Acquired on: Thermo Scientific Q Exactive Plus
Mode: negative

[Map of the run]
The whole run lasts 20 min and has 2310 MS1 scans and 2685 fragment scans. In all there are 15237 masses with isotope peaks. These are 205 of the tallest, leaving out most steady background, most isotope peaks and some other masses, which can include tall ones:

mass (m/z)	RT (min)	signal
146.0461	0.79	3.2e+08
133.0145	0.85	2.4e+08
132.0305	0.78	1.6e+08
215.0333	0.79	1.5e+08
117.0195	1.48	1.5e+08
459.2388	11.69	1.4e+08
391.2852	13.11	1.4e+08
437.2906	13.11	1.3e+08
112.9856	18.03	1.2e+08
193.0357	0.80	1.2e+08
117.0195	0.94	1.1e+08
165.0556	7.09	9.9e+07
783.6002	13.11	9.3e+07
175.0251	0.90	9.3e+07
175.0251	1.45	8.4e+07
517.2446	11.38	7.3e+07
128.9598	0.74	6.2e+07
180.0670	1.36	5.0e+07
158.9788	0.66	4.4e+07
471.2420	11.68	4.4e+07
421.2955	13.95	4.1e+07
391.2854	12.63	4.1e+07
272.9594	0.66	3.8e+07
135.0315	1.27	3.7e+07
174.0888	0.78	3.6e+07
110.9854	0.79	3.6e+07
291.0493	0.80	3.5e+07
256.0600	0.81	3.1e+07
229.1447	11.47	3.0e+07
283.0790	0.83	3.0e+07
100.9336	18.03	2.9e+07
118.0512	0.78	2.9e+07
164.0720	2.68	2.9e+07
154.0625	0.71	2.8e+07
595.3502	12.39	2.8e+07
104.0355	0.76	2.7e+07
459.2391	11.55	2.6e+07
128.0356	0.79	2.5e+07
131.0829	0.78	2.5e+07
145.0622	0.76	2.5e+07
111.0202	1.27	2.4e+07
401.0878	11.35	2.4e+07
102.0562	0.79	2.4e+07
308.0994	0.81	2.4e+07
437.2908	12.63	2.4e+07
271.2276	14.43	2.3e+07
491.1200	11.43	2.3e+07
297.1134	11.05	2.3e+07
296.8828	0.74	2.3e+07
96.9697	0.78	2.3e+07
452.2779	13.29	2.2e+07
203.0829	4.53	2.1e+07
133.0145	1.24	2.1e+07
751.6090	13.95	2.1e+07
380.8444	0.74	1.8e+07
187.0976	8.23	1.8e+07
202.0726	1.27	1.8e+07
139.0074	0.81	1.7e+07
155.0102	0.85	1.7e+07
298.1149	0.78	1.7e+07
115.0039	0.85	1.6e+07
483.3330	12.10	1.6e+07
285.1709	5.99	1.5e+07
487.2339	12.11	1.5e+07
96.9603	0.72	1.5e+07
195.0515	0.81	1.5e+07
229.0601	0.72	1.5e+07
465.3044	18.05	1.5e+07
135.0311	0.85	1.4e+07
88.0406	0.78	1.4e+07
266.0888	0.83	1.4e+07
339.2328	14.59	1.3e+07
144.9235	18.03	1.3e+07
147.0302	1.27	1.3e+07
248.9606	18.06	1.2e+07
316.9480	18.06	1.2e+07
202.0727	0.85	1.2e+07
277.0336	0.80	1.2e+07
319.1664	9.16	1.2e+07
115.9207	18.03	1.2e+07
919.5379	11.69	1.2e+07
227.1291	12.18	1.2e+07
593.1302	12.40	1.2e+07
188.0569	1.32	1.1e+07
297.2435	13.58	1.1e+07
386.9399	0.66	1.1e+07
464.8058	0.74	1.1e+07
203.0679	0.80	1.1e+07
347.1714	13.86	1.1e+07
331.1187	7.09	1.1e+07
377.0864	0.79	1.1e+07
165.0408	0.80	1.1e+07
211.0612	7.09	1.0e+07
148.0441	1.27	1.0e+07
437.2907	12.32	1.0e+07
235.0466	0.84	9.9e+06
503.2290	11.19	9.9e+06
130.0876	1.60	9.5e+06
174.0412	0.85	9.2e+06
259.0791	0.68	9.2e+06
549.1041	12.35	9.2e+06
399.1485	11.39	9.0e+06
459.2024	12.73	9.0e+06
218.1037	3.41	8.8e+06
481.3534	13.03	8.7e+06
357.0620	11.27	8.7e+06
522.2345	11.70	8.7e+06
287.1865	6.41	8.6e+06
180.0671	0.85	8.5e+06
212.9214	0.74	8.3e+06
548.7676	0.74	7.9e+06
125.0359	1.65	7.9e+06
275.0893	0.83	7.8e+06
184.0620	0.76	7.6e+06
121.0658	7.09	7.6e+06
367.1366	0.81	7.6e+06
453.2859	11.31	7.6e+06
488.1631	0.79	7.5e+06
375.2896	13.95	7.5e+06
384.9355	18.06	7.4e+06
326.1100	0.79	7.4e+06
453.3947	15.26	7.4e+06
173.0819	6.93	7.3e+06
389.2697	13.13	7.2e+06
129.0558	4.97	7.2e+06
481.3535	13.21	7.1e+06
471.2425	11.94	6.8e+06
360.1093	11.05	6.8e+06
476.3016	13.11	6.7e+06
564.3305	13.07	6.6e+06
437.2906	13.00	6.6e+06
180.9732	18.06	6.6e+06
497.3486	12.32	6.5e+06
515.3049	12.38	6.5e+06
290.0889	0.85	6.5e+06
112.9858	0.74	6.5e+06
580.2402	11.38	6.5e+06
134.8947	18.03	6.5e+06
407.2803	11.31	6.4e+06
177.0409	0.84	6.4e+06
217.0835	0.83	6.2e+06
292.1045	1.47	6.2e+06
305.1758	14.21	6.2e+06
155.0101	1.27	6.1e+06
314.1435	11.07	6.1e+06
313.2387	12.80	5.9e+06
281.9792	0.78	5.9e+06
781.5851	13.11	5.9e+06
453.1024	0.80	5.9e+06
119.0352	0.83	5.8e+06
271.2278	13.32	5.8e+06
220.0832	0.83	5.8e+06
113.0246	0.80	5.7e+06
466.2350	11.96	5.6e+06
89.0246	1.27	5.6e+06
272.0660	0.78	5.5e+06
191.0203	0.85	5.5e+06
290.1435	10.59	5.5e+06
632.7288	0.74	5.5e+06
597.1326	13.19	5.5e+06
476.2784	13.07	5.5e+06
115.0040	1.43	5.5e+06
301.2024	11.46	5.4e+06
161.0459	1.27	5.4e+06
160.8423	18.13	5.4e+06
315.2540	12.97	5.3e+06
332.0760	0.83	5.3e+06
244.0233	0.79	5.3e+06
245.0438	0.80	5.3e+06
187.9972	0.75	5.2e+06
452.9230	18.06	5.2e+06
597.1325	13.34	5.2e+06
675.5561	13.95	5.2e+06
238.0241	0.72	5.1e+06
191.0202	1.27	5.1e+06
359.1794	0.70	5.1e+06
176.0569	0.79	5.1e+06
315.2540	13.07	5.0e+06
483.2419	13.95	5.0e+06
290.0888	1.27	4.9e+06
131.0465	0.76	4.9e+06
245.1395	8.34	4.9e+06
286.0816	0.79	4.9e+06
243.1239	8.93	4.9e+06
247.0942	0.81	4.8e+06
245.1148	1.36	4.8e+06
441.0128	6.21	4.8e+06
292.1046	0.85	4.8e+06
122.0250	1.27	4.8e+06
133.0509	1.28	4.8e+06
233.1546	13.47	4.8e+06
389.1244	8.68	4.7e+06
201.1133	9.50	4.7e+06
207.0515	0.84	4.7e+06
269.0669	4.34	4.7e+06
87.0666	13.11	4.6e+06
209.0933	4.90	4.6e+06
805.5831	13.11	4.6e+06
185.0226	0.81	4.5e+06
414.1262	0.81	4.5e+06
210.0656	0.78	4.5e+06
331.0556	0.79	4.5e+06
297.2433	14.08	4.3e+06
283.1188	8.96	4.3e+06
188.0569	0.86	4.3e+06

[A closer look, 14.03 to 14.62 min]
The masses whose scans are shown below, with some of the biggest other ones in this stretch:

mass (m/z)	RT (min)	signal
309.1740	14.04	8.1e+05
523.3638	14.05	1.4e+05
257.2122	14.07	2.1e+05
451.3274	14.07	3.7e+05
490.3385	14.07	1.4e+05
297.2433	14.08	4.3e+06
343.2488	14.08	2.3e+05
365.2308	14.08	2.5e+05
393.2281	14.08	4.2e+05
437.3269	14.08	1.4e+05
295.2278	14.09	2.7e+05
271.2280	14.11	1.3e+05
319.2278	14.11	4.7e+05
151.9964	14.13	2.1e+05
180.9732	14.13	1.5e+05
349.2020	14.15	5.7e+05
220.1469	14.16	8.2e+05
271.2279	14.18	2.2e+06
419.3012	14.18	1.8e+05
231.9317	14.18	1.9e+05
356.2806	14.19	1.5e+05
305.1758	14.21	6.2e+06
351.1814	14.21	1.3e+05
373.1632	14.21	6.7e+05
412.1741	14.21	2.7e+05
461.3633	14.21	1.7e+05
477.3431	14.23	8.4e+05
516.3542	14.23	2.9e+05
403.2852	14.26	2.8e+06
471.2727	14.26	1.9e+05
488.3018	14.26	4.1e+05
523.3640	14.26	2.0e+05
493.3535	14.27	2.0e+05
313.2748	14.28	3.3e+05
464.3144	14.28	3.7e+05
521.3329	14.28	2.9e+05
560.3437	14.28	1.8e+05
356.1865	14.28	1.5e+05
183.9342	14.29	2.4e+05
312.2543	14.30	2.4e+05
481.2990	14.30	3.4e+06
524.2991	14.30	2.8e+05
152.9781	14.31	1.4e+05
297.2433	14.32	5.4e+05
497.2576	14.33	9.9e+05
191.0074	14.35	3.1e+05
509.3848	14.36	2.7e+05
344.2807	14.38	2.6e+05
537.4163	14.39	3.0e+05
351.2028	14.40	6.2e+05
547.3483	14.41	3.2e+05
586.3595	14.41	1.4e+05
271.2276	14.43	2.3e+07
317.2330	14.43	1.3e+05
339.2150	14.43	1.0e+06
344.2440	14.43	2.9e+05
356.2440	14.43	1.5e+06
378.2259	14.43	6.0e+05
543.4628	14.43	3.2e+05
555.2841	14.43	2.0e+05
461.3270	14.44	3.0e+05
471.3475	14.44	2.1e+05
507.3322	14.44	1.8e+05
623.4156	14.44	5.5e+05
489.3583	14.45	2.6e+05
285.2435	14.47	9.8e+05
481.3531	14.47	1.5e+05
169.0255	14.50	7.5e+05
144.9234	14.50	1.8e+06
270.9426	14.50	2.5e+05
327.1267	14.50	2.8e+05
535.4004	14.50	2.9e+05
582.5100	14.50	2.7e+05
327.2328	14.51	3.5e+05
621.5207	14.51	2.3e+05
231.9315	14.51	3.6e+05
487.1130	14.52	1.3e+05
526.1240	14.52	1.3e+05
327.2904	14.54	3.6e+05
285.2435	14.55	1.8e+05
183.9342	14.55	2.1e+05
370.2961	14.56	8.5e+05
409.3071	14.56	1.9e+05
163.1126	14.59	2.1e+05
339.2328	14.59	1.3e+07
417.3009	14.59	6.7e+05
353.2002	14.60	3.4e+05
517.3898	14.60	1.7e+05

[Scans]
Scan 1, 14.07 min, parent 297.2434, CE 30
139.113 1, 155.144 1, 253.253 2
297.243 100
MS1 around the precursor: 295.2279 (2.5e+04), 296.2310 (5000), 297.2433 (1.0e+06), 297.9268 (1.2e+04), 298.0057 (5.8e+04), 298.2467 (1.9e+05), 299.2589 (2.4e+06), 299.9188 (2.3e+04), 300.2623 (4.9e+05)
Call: Composition C18H33O3-; not identified further. (p = 1.00).
Peaks: m/z 139.113 C9H15O- | m/z 155.144 C10H19O- | m/z 253.253 C17H33O- | m/z 297.243 precursor

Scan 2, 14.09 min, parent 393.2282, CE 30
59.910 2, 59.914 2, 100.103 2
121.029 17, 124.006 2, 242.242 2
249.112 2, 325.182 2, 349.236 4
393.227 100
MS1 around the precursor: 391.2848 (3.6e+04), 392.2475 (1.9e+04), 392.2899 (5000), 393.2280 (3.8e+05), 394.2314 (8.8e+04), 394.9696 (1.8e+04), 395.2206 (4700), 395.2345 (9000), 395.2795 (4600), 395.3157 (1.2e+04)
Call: Ion formula probably C22H33O6-. This scan alone may not settle the call. (p = 0.81).
Peaks: m/z 121.029 C7H5O2- | m/z 325.182 C21H25O3- | m/z 393.227 precursor

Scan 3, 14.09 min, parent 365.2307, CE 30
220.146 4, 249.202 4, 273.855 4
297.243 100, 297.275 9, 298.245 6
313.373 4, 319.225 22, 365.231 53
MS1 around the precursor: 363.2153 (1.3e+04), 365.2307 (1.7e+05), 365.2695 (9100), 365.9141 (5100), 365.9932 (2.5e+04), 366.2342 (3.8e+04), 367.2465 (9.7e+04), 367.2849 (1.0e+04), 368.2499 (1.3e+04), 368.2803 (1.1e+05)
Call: Appears at about the same time as scan 1, and together they fit one molecule, C18H34O3, as [M-H]- there and [M-H+HCOONa]- here. That would make the ion C19H34NaO5-.
Peaks: m/z 297.243 C18H33O3- | m/z 319.225 C18H32NaO3- | m/z 365.231 precursor

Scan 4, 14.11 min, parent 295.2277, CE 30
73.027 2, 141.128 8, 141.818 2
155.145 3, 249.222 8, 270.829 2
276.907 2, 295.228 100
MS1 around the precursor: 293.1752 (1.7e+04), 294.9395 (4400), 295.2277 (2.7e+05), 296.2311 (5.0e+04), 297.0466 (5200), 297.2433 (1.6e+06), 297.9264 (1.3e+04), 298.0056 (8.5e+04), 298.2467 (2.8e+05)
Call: Composition C18H31O3-; not identified further. (p = 0.99).
Peaks: m/z 141.128 C9H17O- | m/z 155.145 C10H19O- | m/z 249.222 C17H29O- | m/z 295.228 precursor

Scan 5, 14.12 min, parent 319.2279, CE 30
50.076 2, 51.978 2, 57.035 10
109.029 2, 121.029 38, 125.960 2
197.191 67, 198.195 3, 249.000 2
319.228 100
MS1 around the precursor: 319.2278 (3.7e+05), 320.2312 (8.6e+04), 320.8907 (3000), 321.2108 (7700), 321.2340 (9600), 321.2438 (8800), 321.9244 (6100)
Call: Composition C20H31O3-; not identified further. (p = 1.00). Likely class: Phenols.
Peaks: m/z 57.035 C3H5O- | m/z 121.029 C7H5O2- | m/z 197.191 C13H25O- | m/z 319.228 precursor

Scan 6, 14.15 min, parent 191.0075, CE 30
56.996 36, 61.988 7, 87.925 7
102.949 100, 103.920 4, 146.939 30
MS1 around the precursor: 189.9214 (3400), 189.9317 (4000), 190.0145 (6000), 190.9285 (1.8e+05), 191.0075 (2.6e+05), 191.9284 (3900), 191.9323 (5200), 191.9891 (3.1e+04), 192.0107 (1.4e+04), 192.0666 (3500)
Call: Ion formula probably C6H4N2NaO4-. Another ion of the same compound would help confirm this. Much of the strong signal is not assigned to this ion.

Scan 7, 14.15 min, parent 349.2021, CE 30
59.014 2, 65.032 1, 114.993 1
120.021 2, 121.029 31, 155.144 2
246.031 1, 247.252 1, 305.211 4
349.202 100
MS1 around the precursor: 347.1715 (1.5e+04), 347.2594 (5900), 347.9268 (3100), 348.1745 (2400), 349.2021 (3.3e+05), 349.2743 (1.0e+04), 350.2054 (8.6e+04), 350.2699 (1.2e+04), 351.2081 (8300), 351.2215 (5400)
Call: Ion C20H29O5-, likely [M-H]- of C20H30O5; structure open. (p = 0.80). Likely class: Benzene and substituted derivatives.
Possible structures for C20H30O5 [M-H]- (probability): 14% CCCCCCCCCCOCCOC(=O)c1ccc(C(=O)O)cc1 (in silico) | 86% not listed
Peaks: m/z 59.014 C2H3O2- | m/z 121.029 C7H5O2- | m/z 155.144 C10H19O- | m/z 305.211 C19H29O3- | m/z 349.202 precursor

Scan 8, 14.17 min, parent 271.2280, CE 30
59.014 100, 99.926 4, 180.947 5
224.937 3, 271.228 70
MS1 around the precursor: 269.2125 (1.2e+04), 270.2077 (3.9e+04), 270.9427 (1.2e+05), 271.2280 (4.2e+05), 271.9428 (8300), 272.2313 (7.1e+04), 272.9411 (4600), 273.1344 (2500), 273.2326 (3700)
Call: Composition C16H31O3-; not identified further. (p = 0.99). Likely class: Fatty Acyls.
Peaks: m/z 59.014 C2H3O2- | m/z 271.228 precursor

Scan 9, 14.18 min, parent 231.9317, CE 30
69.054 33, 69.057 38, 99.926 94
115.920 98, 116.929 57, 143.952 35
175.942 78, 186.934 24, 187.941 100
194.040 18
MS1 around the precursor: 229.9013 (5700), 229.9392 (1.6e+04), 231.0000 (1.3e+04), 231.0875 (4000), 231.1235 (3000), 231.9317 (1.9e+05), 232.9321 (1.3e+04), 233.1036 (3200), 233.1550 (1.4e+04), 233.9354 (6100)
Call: Reads as inorganic or metal-containing ion. (p = 0.80)

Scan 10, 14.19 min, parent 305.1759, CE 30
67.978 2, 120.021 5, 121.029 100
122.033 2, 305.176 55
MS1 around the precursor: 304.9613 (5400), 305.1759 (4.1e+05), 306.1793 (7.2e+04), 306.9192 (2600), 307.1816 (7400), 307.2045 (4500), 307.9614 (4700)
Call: Ion C18H25O4-, likely [M-H]- of C18H26O4; structure open. (p = 0.98). Likely class: Benzene and substituted derivatives.
Possible structures for C18H26O4 [M-H]- (probability): 10% 4-(8-methylnonoxycarbonyl)benzoic acid, CC(C)CCCCCCCOC(=O)c1ccc(C(=O)O)cc1 | 5% 4-(2-propylheptoxycarbonyl)benzoic acid, CCCCCC(CCC)COC(=O)c1ccc(C(=O)O)cc1 | 85% not listed
Peaks: m/z 121.029 C7H5O2- | m/z 305.176 precursor

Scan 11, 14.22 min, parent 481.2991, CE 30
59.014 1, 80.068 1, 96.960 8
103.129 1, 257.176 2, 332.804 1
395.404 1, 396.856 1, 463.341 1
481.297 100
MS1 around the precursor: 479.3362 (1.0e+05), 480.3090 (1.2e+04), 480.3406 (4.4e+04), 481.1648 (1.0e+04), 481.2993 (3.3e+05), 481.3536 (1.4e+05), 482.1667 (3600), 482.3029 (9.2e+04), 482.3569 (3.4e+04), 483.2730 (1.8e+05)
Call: Ion C27H45O5S-, likely [M-H]- of C27H46O5S; structure open. (p = 0.74). Likely class: Steroids and steroid derivatives.
Possible structures for C27H46O5S [M-H]- (probability): 43% larsucosterol, CC(CCCC(C)(C)O)C1CCC2C3CC=C4CC(OS(=O)(=O)O)CCC4(C)C3CCC12C | 6% hydroxycholesterol 24-sulfate, CC(C)C(CCC(C)C1CCC2C3CC=C4CC(O)CCC4(C)C3CCC12C)OS(=O)(=O)O | 5% hydroxycholesterol 3-sulfate, CC(C)C(O)CCC(C)C1CCC2C3CC=C4CC(OS(=O)(=O)O)CCC4(C)C3CCC12C | 46% not listed
Peaks: m/z 59.014 C2H3O2- | m/z 96.960 HO4S- | m/z 257.176 C14H25O4- | m/z 481.297 precursor

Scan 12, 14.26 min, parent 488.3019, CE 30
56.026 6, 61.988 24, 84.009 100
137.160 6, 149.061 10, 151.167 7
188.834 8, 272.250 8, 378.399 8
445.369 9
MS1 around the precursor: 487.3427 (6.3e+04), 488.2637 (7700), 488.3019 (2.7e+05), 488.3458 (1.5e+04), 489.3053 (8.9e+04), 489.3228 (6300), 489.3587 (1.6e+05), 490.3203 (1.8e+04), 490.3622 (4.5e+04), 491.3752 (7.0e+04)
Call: Ion formula probably C28H42NO6-. (p = 0.51).
Peaks: m/z 84.009 C3H2NO2- | m/z 149.061 C9H9O2-

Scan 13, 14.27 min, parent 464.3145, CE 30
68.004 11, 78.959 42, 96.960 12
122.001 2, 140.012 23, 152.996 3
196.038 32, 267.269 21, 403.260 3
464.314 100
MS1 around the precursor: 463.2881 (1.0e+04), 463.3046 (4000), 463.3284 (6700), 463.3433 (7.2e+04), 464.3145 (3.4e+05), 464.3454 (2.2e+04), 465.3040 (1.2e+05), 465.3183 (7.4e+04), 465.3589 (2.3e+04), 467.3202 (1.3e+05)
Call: Composition C23H47NO6P-; not identified further. (p = 1.00).
Peaks: m/z 78.959 O3P- | m/z 122.001 C2H5NO3P- | m/z 140.012 C2H7NO4P- | m/z 152.996 C3H6O5P- | m/z 196.038 C5H11NO5P- | m/z 267.269 C18H35O- | m/z 403.260 C21H40O5P- | m/z 464.314 precursor

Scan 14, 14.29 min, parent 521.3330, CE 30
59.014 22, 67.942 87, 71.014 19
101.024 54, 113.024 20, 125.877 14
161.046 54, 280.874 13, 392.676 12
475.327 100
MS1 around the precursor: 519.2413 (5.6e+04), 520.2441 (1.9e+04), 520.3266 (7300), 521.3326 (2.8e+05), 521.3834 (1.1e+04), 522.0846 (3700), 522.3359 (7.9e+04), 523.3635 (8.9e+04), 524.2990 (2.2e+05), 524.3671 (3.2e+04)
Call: Composition C26H49O10-; not identified further. (p = 0.97).
Peaks: m/z 59.014 C2H3O2- | m/z 71.014 C3H3O2- | m/z 101.024 C4H5O3- | m/z 113.024 C5H5O3- | m/z 161.046 C6H9O5- | m/z 475.327 C25H47O8-

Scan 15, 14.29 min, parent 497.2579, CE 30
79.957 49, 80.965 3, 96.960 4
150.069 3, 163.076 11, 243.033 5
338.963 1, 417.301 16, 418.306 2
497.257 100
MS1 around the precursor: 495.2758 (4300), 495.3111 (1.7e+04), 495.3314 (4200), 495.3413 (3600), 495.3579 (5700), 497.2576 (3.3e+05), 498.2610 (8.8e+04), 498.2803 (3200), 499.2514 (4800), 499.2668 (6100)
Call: Ion C26H41O7S-, likely [M-H]- of C26H42O7S; structure open. (p = 1.00).
Possible structures for C26H42O7S [M-H]- (probability): 21% Cc1c(C)c2c(c(C)c1OS(=O)(=O)O)CCC(C)(CCCC(C)CCCC(C)CCC(=O)O)O2 (in silico) | 79% not listed
Peaks: m/z 80.965 HO3S- | m/z 96.960 HO4S- | m/z 163.076 C10H11O2- | m/z 243.033 C10H11O5S- | m/z 417.301 C26H41O4- | m/z 497.257 precursor

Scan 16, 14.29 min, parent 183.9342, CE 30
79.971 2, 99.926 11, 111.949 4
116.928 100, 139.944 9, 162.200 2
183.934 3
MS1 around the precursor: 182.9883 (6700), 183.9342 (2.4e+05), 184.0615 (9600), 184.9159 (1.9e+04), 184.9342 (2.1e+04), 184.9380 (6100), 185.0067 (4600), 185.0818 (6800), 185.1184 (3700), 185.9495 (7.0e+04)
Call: Reads as inorganic or metal-containing ion. (p = 0.80)

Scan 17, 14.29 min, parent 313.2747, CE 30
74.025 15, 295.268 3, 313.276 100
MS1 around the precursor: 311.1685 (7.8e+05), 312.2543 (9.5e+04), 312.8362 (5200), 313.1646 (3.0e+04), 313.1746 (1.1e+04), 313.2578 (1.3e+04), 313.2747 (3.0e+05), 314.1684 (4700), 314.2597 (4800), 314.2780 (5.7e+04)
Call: Ion formula probably C19H37O3-. This scan alone may not settle the call.

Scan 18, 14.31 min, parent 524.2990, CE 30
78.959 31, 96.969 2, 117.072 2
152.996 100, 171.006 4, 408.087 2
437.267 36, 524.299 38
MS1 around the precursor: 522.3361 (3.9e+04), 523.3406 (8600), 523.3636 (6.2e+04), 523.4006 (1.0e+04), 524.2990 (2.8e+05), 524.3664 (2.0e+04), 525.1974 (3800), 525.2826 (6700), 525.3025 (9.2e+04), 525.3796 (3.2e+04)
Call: A weak lead: LPS 18:0, C24H48NO9P, [M-H]-. (p = 0.65).
Peaks: m/z 78.959 O3P- | m/z 152.996 C3H6O5P- | m/z 437.267 C21H42O7P- | m/z 524.299 precursor

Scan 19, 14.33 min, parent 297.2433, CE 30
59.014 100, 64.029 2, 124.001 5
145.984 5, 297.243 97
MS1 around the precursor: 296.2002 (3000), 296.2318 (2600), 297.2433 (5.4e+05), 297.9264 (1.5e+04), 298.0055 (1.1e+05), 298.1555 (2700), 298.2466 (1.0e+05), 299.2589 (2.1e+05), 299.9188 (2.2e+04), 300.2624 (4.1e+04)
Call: Composition C18H33O3-; not identified further. (p = 0.98).
Peaks: m/z 59.014 C2H3O2- | m/z 297.243 precursor

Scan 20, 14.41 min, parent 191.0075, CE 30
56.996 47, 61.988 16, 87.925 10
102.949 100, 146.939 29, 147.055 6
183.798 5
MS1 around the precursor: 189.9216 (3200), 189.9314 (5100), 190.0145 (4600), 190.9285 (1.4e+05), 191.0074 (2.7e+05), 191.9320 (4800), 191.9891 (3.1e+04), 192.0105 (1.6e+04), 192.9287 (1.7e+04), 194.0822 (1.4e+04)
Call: Ion formula probably C6H4N2NaO4-. Another ion of the same compound would help confirm this. Much of the strong signal is not assigned to this ion.

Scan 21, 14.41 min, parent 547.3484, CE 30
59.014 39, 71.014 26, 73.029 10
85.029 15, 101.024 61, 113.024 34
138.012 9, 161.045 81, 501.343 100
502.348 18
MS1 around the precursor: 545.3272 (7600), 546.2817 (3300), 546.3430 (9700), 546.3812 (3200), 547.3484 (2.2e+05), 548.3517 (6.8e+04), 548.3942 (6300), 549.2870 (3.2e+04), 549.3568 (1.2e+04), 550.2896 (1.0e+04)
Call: Composition C28H51O10-; not identified further. (p = 1.00).
Peaks: m/z 59.014 C2H3O2- | m/z 71.014 C3H3O2- | m/z 73.029 C3H5O2- | m/z 85.029 C4H5O2- | m/z 101.024 C4H5O3- | m/z 113.024 C5H5O3- | m/z 161.045 C6H9O5- | m/z 501.343 C27H49O8-

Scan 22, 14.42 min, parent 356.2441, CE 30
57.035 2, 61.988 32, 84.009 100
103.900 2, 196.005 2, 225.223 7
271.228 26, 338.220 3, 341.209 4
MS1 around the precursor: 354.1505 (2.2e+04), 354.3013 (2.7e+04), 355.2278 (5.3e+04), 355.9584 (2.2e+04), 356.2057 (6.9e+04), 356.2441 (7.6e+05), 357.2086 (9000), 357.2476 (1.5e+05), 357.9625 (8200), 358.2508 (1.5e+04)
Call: Precursor ion composition C19H34NO5-; no structure assigned.
Peaks: m/z 84.009 C3H2NO2- | m/z 225.223 C15H29O- | m/z 271.228 C16H31O3-

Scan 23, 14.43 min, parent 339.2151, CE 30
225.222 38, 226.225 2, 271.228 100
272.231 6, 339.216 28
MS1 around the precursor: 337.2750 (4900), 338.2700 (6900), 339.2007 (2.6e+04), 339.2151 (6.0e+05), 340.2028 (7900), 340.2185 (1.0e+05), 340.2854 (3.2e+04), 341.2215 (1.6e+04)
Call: [M-H+HCOONa]- of C16H32O3; a weak lead is hydroxyhexadecanoate, CCCCCCCCCCCCCCC(O)C(=O)O or something close to it. Another ion of the same compound would help confirm this. (p = 0.57).
Peaks: m/z 225.222 C15H29O- | m/z 271.228 C16H31O3- | m/z 339.216 precursor

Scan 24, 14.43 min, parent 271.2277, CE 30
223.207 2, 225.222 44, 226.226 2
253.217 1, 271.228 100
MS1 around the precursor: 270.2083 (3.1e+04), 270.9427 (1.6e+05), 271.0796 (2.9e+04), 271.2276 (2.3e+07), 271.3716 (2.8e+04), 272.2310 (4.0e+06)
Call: Appears at about the same time as scan 23, and together they fit one molecule, C16H32O3, as [M-H+HCOONa]- there and [M-H]- here. So this ion is probably C16H31O3-.
Peaks: m/z 225.222 C15H29O- | m/z 271.228 precursor

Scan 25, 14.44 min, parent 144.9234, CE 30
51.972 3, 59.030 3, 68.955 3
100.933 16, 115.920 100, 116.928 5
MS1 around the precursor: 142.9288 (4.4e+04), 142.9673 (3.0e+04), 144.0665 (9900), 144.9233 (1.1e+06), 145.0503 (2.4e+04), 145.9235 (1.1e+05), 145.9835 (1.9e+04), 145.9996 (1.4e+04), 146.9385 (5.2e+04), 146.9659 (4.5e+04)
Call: Reads as inorganic or metal-containing ion. (p = 0.80)

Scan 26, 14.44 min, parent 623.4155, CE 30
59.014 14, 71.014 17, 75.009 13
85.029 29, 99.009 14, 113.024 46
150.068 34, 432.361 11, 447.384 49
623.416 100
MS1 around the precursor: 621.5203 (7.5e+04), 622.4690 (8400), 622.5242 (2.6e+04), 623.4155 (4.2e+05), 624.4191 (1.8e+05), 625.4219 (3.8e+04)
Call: Ion C35H59O9-, likely [M-H]- of C35H60O9; structure open. (p = 0.99). Likely class: Prenol lipids.
Peaks: m/z 59.014 C2H3O2- | m/z 71.014 C3H3O2- | m/z 75.009 C2H3O3- | m/z 85.029 C4H5O2- | m/z 99.009 C4H3O3- | m/z 113.024 C5H5O3- | m/z 150.068 C9H10O2-• | m/z 432.361 C28H48O3-• | m/z 447.384 C29H51O3- | m/z 623.416 precursor

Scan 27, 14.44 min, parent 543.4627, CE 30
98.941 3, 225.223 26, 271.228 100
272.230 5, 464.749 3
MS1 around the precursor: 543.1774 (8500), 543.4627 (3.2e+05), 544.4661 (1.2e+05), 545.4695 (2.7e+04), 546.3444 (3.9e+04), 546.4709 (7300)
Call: Comes out with scan 23, and together they fit one molecule, C16H32O3, as [M-H+HCOONa]- there and [2M-H]- here. The ion is then C32H63O6-.
Peaks: m/z 225.223 C15H29O- | m/z 271.228 C16H31O3-

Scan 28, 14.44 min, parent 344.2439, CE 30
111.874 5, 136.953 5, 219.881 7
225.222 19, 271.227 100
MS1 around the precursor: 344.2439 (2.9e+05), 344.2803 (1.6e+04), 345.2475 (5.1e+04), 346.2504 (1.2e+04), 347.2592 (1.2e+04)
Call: Ion formula probably C18H34NO5-. (p = 0.83).
Possible structures for C16H31NO3 [M+CH3COO]- (probability): 14% Gly-C14:0, CCCCCCCCCCCCCC(=O)NCC(=O)O | 86% not listed
Peaks: m/z 225.222 C15H29O- | m/z 271.227 C16H31O3-

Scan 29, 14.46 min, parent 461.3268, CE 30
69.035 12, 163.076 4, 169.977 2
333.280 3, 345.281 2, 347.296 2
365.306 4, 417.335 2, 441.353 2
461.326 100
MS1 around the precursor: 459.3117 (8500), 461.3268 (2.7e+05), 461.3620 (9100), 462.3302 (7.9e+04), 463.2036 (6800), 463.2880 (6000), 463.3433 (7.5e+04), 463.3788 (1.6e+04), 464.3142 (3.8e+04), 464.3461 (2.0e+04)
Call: Ion formula probably C28H45O5-. (p = 0.85).
Possible structures for C28H46O5 [M-H]- (probability): 17% CC(=CCCC(C)C1CCC2C3C(O)CC4CC(O)CC(C)C4(C)C3CC(O)C12C)C(=O)O | 5% CC(C)C(C=CC(C)C1CCC2C3C(O)CC4CC(O)CCC4(C)C3CC(O)C12C)C(=O)O | 78% not listed
Peaks: m/z 69.035 C4H5O- | m/z 163.076 C10H11O2- | m/z 333.280 C22H37O2- | m/z 345.281 C23H37O2- | m/z 347.296 C23H39O2- | m/z 365.306 C23H41O3- | m/z 461.326 precursor

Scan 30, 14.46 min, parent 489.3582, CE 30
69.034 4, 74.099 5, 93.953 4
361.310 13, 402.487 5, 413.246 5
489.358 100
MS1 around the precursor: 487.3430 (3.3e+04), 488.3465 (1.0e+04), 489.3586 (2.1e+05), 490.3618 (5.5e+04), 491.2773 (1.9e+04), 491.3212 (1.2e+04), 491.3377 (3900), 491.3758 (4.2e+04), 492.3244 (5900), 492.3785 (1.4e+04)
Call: Ion formula probably C30H49O5-.

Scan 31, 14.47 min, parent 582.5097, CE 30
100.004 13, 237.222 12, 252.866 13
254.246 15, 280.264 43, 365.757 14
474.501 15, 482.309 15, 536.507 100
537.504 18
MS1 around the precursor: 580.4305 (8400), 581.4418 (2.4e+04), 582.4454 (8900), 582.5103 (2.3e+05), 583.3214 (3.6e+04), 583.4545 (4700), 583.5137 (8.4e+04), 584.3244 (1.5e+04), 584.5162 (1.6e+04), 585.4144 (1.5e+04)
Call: Composition C35H68NO5-; not identified further. (p = 0.99).
Peaks: m/z 100.004 C3H2NO3- | m/z 237.222 C16H29O- | m/z 280.264 C18H34NO- | m/z 536.507 C34H66NO3-

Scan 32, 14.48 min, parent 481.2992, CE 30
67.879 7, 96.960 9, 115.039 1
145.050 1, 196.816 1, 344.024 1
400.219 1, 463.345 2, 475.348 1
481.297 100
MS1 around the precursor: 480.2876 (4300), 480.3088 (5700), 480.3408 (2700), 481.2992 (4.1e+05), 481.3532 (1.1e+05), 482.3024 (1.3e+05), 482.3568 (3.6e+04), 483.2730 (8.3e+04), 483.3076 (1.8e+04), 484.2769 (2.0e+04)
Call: Ion C27H45O5S-, likely [M-H]- of C27H46O5S; structure open.

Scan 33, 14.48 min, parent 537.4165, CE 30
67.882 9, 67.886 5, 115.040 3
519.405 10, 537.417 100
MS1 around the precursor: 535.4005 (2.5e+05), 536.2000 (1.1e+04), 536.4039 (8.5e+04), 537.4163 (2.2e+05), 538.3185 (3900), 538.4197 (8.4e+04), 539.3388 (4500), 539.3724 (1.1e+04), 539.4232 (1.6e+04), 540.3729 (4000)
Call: Composition C32H57O6-; not identified further.

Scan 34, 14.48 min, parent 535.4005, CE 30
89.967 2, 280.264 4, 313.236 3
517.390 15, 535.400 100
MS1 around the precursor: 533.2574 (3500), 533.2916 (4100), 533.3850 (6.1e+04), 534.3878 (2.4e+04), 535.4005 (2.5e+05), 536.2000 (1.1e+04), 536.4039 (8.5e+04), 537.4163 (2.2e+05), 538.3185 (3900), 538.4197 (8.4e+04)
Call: Ion formula probably C32H55O6-. (p = 0.71).
Possible structures for C32H56O6 [M-H]- (probability): 11% C=CCC1C2(C)CCC(O)C(C)(CO)C2CCC1(C)C1(C)CC2CC(C)(C)C(O)C(O)C2(CC)C(O)C1O | 89% not listed
Peaks: m/z 517.390 C32H53O5- | m/z 535.400 precursor

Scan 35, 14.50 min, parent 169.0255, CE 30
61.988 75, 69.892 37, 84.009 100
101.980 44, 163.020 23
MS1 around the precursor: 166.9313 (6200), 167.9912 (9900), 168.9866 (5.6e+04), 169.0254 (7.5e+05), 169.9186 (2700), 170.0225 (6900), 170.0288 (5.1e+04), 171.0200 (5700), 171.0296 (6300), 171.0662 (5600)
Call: Ion formula probably C6H5N2O4-. (p = 0.78).
Peaks: m/z 84.009 C3H2NO2-

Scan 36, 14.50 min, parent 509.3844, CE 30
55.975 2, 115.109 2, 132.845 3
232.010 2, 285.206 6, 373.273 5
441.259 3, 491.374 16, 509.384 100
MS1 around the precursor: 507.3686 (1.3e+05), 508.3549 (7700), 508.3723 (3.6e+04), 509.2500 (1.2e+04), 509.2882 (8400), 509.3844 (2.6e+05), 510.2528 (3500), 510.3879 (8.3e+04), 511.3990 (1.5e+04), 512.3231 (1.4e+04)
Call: Ion formula probably C30H53O6-. (p = 0.73).
Peaks: m/z 285.206 C16H29O4- | m/z 491.374 C30H51O5- | m/z 509.384 precursor

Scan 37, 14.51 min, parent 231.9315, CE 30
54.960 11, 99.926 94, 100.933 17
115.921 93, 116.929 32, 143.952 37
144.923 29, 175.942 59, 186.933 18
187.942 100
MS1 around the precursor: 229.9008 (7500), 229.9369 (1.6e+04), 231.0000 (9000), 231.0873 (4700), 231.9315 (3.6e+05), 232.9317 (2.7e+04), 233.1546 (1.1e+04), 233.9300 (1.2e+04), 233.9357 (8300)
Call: Reads as inorganic or metal-containing ion. (p = 0.80)

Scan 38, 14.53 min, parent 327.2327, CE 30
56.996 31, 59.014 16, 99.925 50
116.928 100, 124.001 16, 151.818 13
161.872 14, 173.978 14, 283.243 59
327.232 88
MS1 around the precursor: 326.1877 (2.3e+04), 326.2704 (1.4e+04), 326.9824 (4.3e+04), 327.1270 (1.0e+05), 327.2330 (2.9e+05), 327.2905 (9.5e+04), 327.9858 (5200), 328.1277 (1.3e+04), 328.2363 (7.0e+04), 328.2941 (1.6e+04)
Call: Composition C22H31O2-; not identified further.

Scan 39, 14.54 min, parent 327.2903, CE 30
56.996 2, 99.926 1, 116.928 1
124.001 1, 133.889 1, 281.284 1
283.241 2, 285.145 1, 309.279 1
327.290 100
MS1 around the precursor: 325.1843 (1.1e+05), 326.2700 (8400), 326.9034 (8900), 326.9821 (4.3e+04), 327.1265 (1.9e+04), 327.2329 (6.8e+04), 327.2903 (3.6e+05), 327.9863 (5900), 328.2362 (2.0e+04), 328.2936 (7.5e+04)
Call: Composition C20H39O3-; not identified further.

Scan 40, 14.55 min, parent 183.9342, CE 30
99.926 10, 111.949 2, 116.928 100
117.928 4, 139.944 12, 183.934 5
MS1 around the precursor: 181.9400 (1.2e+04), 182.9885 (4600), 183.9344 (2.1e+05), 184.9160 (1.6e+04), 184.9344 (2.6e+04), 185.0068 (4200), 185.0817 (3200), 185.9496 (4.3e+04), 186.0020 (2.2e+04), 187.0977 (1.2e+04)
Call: Reads as inorganic or metal-containing ion. (p = 0.80)

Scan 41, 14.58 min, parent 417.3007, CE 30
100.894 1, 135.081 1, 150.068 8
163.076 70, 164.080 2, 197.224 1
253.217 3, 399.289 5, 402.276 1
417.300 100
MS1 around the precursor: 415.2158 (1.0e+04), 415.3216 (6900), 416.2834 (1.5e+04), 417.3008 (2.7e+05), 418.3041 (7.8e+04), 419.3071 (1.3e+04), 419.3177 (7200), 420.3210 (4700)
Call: Composition C26H41O4-; not identified further. (p = 1.00).
Peaks: m/z 150.068 C9H10O2-• | m/z 163.076 C10H11O2- | m/z 399.289 C26H39O3- | m/z 417.300 precursor

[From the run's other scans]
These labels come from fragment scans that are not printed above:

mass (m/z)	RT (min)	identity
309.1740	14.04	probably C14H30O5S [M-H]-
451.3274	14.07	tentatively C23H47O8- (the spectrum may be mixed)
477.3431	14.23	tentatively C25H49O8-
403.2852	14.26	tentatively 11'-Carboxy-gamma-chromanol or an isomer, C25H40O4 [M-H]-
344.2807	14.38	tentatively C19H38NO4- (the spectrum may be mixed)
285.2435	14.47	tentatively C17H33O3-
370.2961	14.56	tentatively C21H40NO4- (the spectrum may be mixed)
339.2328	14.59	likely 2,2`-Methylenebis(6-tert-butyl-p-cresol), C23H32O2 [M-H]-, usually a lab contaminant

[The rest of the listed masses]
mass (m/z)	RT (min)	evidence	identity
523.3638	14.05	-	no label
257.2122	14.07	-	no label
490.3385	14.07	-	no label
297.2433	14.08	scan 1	C18H33O3-, which with 343.2488 and 365.2308 fits [M-H]- of C18H34O3
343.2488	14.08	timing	probably [M+HCOO]- of the molecule that gives 297.2433 (C18H34O3)
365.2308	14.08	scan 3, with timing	probably [M-H+HCOONa]- of the molecule that gives 297.2433 (C18H34O3)
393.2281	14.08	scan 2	tentatively C22H33O6-
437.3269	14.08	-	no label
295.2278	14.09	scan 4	C18H31O3-
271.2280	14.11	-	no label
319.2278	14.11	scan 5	C20H31O3-
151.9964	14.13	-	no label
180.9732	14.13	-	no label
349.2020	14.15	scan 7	probably C20H30O5 [M-H]-
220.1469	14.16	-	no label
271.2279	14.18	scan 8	C16H31O3-
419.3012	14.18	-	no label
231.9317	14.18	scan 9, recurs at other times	probably an inorganic or metal-containing ion (perhaps background, or a peak's tail)
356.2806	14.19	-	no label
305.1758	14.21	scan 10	probably C18H26O4 [M-H]-
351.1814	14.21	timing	probably [M+HCOO]- of the molecule that gives 305.1758 (C18H26O4)
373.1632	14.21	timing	probably [M-H+HCOONa]- of the molecule that gives 305.1758 (C18H26O4)
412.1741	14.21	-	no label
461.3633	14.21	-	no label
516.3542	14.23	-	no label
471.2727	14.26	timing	probably [M-H+HCOONa]- of the molecule that gives 403.2852 (tentatively 11'-Carboxy-gamma-chromanol or an isomer)
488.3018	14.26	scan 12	tentatively C28H42NO6-
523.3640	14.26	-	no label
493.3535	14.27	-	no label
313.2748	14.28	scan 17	tentatively C19H37O3-
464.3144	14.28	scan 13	C23H47NO6P-
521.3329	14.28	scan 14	C26H49O10-
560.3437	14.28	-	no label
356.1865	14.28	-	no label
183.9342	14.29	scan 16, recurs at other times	probably an inorganic or metal-containing ion (perhaps background, or a peak's tail)
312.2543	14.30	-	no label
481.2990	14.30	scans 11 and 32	probably C27H46O5S [M-H]-
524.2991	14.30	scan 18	tentatively LPS 18:0, C24H48NO9P [M-H]-
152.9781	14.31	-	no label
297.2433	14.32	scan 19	C18H33O3-
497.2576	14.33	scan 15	probably C26H42O7S [M-H]-
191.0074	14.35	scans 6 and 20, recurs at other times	tentatively C6H4N2NaO4- (the spectrum may be mixed) (perhaps background, or a peak's tail)
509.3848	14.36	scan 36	tentatively C30H53O6-
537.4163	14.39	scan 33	probably C32H57O6-
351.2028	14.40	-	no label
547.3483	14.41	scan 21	C28H51O10-
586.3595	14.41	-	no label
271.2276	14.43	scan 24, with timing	probably [M-H]- of the molecule that gives 339.2150 (tentatively hydroxyhexadecanoate or an isomer)
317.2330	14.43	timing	probably [M+HCOO]- of the molecule that gives 339.2150 (tentatively hydroxyhexadecanoate or an isomer)
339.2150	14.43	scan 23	tentatively hydroxyhexadecanoate or an isomer, C16H32O3 [M-H+HCOONa]-
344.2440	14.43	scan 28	tentatively C18H34NO5-
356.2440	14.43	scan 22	C19H34NO5-
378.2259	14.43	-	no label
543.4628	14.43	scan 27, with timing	probably [2M-H]- of the molecule that gives 339.2150 (tentatively hydroxyhexadecanoate or an isomer)
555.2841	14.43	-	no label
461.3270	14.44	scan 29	tentatively C28H45O5-
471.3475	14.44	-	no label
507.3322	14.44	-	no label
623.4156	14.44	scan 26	probably C35H60O9 [M-H]-
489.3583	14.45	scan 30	tentatively C30H49O5-
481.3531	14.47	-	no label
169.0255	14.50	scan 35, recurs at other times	tentatively C6H5N2O4- (perhaps background, or a peak's tail)
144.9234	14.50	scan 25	probably an inorganic or metal-containing ion
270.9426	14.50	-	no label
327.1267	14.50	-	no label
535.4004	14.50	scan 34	tentatively C32H55O6-
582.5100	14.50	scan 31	C35H68NO5-
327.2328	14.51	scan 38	probably C22H31O2-
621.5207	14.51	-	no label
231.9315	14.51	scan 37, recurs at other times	probably an inorganic or metal-containing ion (perhaps background, or a peak's tail)
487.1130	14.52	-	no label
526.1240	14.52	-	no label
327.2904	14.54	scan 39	probably C20H39O3-
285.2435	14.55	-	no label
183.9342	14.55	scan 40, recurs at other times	probably an inorganic or metal-containing ion (perhaps background, or a peak's tail)
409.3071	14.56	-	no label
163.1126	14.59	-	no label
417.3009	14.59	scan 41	C26H41O4-
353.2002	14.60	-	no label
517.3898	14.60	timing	probably an in-source fragment of the molecule that gives 535.4004 (tentatively C32H55O6-)

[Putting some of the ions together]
- At 14.08 min, 3 masses probably come from one molecule, C18H34O3: 297.2433 [M-H]-, 343.2488 [M+HCOO]- and 365.2308 [M-H+HCOONa]-.
- At 14.21 min, 3 masses probably come from one molecule, C18H26O4: 305.1758 [M-H]-, 351.1814 [M+HCOO]- and 373.1632 [M-H+HCOONa]-.
- At 14.26 min, 2 masses probably come from one molecule, tentatively 11'-Carboxy-gamma-chromanol or an isomer (C25H40O4): 403.2852 [M-H]- and 471.2727 [M-H+HCOONa]-.
- At 14.43 min, 4 masses probably come from one molecule, tentatively hydroxyhexadecanoate or an isomer (C16H32O3): 339.2150 [M-H+HCOONa]-, 271.2276 [M-H]-, 317.2330 [M+HCOO]- and 543.4628 [2M-H]-.